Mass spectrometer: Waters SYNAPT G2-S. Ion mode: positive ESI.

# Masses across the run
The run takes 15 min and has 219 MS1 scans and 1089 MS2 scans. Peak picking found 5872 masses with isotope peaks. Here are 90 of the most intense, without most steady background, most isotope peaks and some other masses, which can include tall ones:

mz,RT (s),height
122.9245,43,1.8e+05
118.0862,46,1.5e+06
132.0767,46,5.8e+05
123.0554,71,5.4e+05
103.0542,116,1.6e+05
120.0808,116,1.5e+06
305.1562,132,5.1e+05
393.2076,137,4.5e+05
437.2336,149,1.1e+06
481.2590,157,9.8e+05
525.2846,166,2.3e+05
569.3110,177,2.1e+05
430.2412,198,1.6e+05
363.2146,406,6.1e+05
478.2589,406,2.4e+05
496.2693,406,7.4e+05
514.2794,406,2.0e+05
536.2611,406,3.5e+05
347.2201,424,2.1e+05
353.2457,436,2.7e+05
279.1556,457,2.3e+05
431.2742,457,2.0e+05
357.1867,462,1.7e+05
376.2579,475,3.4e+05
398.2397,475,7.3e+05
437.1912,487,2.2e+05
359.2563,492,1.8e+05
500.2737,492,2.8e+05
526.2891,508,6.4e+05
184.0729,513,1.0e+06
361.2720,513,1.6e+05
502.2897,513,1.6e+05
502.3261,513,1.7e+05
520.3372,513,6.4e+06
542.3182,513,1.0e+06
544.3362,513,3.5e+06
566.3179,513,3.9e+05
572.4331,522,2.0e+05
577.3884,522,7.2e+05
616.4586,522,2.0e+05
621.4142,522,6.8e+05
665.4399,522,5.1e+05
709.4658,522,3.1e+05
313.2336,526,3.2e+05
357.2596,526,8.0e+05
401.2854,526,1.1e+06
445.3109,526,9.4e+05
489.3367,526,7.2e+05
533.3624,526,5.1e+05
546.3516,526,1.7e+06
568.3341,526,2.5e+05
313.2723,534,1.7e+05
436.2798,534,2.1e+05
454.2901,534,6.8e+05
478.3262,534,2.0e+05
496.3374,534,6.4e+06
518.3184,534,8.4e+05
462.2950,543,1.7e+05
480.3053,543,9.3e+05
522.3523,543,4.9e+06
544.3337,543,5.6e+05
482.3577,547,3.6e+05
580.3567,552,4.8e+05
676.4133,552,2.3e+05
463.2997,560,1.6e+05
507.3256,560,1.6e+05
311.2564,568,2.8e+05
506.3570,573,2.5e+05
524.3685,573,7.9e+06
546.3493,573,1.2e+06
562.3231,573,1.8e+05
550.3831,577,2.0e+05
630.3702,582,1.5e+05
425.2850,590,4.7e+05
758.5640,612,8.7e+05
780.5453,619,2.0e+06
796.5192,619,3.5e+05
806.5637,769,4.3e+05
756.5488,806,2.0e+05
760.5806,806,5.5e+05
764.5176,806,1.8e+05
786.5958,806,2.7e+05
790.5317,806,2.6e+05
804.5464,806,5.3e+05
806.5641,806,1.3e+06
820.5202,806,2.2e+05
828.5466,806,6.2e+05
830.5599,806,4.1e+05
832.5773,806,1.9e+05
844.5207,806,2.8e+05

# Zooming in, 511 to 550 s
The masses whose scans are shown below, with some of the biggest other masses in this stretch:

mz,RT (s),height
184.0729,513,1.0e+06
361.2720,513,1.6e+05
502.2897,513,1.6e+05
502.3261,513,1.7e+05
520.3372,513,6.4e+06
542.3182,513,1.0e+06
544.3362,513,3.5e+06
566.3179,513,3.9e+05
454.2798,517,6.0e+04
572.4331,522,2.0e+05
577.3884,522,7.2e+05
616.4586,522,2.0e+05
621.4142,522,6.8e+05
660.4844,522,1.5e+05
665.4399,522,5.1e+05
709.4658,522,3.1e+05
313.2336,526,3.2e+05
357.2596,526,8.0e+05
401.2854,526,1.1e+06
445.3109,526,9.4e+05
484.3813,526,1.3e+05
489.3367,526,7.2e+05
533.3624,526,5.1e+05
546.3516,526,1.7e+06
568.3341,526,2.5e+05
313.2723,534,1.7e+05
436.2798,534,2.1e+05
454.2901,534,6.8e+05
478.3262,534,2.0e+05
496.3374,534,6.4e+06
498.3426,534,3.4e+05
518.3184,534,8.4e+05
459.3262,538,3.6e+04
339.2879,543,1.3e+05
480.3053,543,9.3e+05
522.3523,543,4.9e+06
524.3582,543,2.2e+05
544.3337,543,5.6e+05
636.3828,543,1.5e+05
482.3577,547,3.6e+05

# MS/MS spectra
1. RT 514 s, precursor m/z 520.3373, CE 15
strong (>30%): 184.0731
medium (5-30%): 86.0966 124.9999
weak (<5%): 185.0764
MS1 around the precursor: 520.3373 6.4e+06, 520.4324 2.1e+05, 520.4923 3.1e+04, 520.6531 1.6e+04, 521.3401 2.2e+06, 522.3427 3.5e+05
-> Probably LPC 18:2, C26H50NO7P, as [M+H]+.
Peak formulas, by exact mass: 184.0731 C5H15NO4P+ | 124.9999 C2H6O4P+ | 86.0966 C5H12N+

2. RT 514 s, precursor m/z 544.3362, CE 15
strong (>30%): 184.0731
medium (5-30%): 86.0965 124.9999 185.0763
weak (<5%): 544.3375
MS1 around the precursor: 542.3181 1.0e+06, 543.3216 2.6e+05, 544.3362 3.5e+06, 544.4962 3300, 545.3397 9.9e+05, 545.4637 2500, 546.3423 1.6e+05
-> A weak lead: LPC 20:4, C28H50NO7P, [M+H]+.
Peak formulas, by exact mass: 544.3375 C28H51NO7P+ precursor | 184.0731 C5H15NO4P+ | 124.9999 C2H6O4P+ | 86.0965 C5H12N+

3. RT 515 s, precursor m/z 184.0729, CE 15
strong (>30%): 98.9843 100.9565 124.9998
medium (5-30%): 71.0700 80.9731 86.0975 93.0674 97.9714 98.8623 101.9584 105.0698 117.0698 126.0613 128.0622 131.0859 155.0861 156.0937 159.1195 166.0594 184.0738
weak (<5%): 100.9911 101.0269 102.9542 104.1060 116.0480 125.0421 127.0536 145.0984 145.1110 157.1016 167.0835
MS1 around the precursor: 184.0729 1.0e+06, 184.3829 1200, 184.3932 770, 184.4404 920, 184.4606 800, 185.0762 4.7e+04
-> Elutes with scan 1, whose fragments include this mass, so it may be a piece formed before the scan. Going by this scan only: Likely Phosphocholine, C[N+](C)(C)CCOP(=O)([O-])O (C5H15NO4P, [M]+). This scan alone may not settle the call.
Peak formulas, by exact mass: 184.0738 C5H15NO4P+ precursor | 124.9998 C2H6O4P+ loss of C3H9N | 104.1060 C5H14NO+ choline | 98.9843 H4O4P+ loss of C5H11N | 80.9731 H2O3P+ loss of C5H13NO
Candidates for C5H14NO4P [M]+, with the chance of each: Phosphocholine, C[N+](C)(C)CCOP(=O)([O-])O (0.87) | something else (0.13)

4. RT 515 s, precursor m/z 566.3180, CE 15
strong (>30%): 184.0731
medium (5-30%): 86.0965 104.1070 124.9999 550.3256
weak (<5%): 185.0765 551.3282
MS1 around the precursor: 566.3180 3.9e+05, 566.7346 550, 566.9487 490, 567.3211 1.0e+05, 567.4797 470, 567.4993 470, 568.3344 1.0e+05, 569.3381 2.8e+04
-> Comes out with scan 2, and together they fit one molecule, C28H50NO7P, as [M+H]+ there and [M+Na]+ here. So this ion is probably C28H50NNaO7P+.
Peak formulas, by exact mass: 104.1070 C5H14NO+ | 86.0965 C5H12N+

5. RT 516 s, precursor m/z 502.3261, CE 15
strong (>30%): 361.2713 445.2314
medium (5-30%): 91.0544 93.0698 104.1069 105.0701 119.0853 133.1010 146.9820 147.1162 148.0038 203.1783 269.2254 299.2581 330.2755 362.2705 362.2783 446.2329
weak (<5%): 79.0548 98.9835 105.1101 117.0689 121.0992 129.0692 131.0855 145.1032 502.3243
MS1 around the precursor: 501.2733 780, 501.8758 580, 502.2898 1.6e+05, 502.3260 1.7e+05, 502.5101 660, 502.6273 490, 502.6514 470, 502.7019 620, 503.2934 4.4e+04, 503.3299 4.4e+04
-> Ion formula probably C26H49NO6P+. Another ion of the same compound would help confirm this. Some main peaks are unassigned, so the spectrum may be mixed. The spectrum may be mixed.

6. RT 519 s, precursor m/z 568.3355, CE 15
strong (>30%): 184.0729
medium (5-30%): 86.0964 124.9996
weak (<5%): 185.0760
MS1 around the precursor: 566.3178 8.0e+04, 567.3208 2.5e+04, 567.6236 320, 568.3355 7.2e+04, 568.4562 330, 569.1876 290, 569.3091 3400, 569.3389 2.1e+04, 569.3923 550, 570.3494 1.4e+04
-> C30H50NO7P, seen as [M+H]+: LPC 22:6.
Peak formulas, by exact mass: 184.0729 C5H15NO4P+ | 124.9996 C2H6O4P+ | 86.0964 C5H12N+

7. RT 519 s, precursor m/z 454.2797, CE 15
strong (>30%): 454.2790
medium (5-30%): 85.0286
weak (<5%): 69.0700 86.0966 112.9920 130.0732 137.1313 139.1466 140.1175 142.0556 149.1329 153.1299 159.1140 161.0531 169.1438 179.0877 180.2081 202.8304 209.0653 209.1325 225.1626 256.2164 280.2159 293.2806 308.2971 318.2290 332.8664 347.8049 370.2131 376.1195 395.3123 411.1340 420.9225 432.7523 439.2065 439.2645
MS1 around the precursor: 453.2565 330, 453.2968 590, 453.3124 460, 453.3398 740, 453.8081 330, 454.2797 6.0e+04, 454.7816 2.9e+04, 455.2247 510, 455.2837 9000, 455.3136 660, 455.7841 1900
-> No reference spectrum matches. Formula: undetermined.

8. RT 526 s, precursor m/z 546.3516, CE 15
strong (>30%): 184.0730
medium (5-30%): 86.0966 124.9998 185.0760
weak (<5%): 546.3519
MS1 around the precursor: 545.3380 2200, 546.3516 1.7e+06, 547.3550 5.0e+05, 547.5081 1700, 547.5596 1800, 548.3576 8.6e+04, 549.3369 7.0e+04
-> Probably LPC 20:3, C28H52NO7P, as [M+H]+.
Peak formulas, by exact mass: 546.3519 C28H53NO7P+ precursor | 184.0730 C5H15NO4P+ | 124.9998 C2H6O4P+ | 86.0966 C5H12N+

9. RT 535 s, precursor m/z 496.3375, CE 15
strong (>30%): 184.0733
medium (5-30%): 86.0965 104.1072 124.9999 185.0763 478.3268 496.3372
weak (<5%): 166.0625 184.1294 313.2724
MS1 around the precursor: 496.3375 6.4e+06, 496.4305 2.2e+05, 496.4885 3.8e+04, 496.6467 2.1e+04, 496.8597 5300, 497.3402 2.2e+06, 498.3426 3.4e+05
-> [M+H]+ of LPC 16:0, C24H50NO7P (rule-based lipid annotation).
Peak formulas, by exact mass: 496.3372 C24H51NO7P+ precursor | 478.3268 C24H49NO6P+ loss of H2O | 313.2724 C19H37O3+ loss of C5H14NO4P | 184.0733 C5H15NO4P+ | 166.0625 C5H13NO3P+ | 124.9999 C2H6O4P+ | 104.1072 C5H14NO+ | 86.0965 C5H12N+

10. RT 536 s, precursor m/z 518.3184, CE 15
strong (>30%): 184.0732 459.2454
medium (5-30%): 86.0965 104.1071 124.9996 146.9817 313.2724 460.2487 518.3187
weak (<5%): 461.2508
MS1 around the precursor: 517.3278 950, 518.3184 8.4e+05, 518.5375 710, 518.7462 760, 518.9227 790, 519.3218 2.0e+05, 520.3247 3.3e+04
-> Comes out with scan 9, and together they fit one molecule, C24H50NO7P, as [M+H]+ there and [M+Na]+ here. Lipid LPC 16:0 (C24H50NO7P, [M+Na]+); chains and positions are not fixed.
Peak formulas, by exact mass: 518.3187 C24H50NNaO7P+ precursor | 459.2454 C21H41NaO7P+ loss of C3H9N | 313.2724 C19H37O3+ | 146.9817 C2H5NaO4P+ | 104.1071 C5H14NO+ | 86.0965 C5H12N+

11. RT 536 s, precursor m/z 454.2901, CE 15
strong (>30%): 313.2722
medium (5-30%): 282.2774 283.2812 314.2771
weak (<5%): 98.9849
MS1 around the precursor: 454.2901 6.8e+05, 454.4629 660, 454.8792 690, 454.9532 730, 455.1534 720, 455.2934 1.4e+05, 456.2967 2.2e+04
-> LPE 16:0, C21H44NO7P, [M+H]+; lysophosphatidylethanolamine by its class-specific fragments.
Peak formulas, by exact mass: 313.2722 C19H37O3+ loss of C2H8NO4P | 282.2774 C18H36NO+ loss of C3H9O6P

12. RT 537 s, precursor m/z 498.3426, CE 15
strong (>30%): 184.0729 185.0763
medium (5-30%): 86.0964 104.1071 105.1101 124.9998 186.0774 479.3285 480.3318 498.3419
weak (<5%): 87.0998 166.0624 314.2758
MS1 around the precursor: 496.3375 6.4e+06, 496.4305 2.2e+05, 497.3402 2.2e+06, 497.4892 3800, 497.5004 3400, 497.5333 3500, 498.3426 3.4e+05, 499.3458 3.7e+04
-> Ion formula probably C24H51NO7P+. What was isolated is the M+2 isotope of that ion.

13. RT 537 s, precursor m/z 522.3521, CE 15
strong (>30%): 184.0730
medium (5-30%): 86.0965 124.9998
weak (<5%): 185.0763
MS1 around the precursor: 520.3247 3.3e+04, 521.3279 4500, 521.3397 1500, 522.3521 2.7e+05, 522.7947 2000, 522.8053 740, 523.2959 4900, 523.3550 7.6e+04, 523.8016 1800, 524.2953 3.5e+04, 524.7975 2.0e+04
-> The ion is C26H53NO7P+. Likely class: Glycerophospholipids.
Peak formulas, by exact mass: 184.0730 C5H15NO4P+ | 124.9998 C2H6O4P+ | 86.0965 C5H12N+

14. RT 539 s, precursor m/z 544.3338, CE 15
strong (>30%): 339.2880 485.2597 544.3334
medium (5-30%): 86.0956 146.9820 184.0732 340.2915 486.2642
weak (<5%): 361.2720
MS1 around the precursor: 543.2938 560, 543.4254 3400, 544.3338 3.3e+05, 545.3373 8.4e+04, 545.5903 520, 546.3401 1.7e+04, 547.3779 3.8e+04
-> The ion is C26H52NNaO7P+.

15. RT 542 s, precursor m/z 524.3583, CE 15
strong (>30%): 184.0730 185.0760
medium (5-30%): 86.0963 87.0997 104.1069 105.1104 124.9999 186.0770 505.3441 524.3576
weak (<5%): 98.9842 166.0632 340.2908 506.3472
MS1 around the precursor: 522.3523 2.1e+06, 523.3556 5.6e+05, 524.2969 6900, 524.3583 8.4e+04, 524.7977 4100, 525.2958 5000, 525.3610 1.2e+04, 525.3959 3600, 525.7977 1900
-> The ion is C26H53NO7P+. What was isolated is the M+2 isotope of that ion.

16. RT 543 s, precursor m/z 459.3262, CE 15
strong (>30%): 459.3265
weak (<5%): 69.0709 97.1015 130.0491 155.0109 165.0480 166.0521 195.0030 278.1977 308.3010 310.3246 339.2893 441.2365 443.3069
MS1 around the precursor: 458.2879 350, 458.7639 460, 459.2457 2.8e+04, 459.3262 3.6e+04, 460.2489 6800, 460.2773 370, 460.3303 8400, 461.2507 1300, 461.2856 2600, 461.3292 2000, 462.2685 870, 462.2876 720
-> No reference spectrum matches. Formula: undetermined. The spectrum may be mixed.

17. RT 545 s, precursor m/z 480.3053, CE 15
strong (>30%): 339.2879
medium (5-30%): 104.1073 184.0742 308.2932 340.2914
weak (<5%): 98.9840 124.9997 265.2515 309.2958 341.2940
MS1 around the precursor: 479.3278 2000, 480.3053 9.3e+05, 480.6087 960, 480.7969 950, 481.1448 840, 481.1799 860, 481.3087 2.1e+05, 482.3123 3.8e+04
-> The ion is C23H47NO7P+.
Peak formulas, by exact mass: 339.2879 C21H39O3+ loss of C2H8NO4P | 308.2932 C20H38NO+ loss of C3H9O6P | 104.1073 C5H14NO+ | 98.9840 H4O4P+

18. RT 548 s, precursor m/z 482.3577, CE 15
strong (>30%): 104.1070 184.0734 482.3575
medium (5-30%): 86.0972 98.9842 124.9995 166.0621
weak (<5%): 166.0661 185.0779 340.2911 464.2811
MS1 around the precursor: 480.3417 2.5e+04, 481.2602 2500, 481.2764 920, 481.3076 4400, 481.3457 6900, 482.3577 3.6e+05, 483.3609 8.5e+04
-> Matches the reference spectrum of LPC O-16:0: C24H52NO6P, ion [M+H]+.
Peak formulas, by exact mass: 482.3575 C24H53NO6P+ precursor | 184.0734 C5H15NO4P+ | 166.0621 C5H13NO3P+ | 124.9995 C2H6O4P+ | 104.1070 C5H14NO+ | 98.9842 H4O4P+ | 86.0972 C5H12N+

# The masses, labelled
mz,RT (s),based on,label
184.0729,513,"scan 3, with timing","likely Phosphocholine, C5H15NO4P [M]+, though it may just be an in-source fragment of the molecule that gives 520.3372 (likely LPC 18:2)"
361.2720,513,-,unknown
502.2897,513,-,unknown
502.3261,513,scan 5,"tentatively C26H49NO6P+ (the spectrum may be mixed), in a PEG-type series, so probably a contaminant"
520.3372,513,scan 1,"likely LPC 18:2, C26H50NO7P [M+H]+"
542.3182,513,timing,probably [M+Na]+ of the molecule that gives 520.3372 (likely LPC 18:2)
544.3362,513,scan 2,"tentatively LPC 20:4, C28H50NO7P [M+H]+"
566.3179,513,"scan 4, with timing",probably [M+Na]+ of the molecule that gives 544.3362 (tentatively LPC 20:4)
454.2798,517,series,"likely a PEG-type polymer or detergent, one of a series 44.026 Da apart in neutral mass"
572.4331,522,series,"likely a PEG-type polymer or detergent, one of a series 44.026 Da apart in neutral mass"
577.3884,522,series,"likely a PEG-type polymer or detergent, one of a series 44.026 Da apart in neutral mass"
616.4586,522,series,"likely a PEG-type polymer or detergent, one of a series 44.026 Da apart in neutral mass"
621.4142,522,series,"likely a PEG-type polymer or detergent, one of a series 44.026 Da apart in neutral mass"
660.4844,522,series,"likely a PEG-type polymer or detergent, one of a series 44.026 Da apart in neutral mass"
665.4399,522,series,"likely a PEG-type polymer or detergent, one of a series 44.026 Da apart in neutral mass"
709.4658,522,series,"likely a PEG-type polymer or detergent, one of a series 44.026 Da apart in neutral mass"
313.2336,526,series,"likely a PEG-type polymer or detergent, one of a series 44.026 Da apart in neutral mass"
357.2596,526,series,"likely a PEG-type polymer or detergent, one of a series 44.026 Da apart in neutral mass"
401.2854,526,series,"likely a PEG-type polymer or detergent, one of a series 44.026 Da apart in neutral mass"
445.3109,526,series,"likely a PEG-type polymer or detergent, one of a series 44.026 Da apart in neutral mass"
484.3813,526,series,"likely a PEG-type polymer or detergent, one of a series 44.026 Da apart in neutral mass"
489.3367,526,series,"likely a PEG-type polymer or detergent, one of a series 44.026 Da apart in neutral mass"
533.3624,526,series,"likely a PEG-type polymer or detergent, one of a series 44.026 Da apart in neutral mass"
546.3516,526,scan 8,"likely LPC 20:3, C28H52NO7P [M+H]+, though it lies in a PEG-type series"
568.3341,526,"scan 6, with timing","putatively LPC 22:6, C30H50NO7P [M+H]+, though it may just be [M+Na]+ of the molecule that gives 546.3516 (likely LPC 20:3)"
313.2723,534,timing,probably an in-source fragment of the molecule that gives 454.2901 (LPE 16:0)
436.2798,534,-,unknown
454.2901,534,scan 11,"LPE 16:0, C21H44NO7P [M+H]+"
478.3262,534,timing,probably [M+H-H2O]+ of the molecule that gives 496.3374 (LPC 16:0)
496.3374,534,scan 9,"LPC 16:0, C24H50NO7P [M+H]+"
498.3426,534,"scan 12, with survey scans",probably an isotope peak of 496.3374
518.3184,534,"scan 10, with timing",probably [M+Na]+ of the molecule that gives 496.3374 (LPC 16:0)
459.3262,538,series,"likely a PEG-type polymer or detergent, one of a series 44.026 Da apart in neutral mass"
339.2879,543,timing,probably an in-source fragment of the molecule that gives 480.3053 (C23H47NO7P+)
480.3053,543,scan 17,C23H47NO7P+
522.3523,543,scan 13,C26H53NO7P+
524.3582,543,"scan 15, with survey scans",probably an isotope peak of 522.3523
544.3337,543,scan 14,probably C26H52NNaO7P+
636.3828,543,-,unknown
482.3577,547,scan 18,"putatively LPC O-16:0, C24H52NO6P [M+H]+"

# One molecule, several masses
- At 513 s, 2 masses probably come from one molecule, likely LPC 18:2 (C26H50NO7P): 520.3372 [M+H]+ and 542.3182 [M+Na]+.
- At 513 s, 2 masses probably come from one molecule, tentatively LPC 20:4 (C28H50NO7P): 544.3362 [M+H]+ and 566.3179 [M+Na]+.
- At 534 s, 3 masses probably come from one molecule, LPC 16:0 (C24H50NO7P): 496.3374 [M+H]+, 518.3184 [M+Na]+ and 478.3262 [M+H-H2O]+.
- At 534 s, 2 masses probably come from one molecule, LPE 16:0 (C21H44NO7P): 454.2901 [M+H]+ and 313.2723 fragment.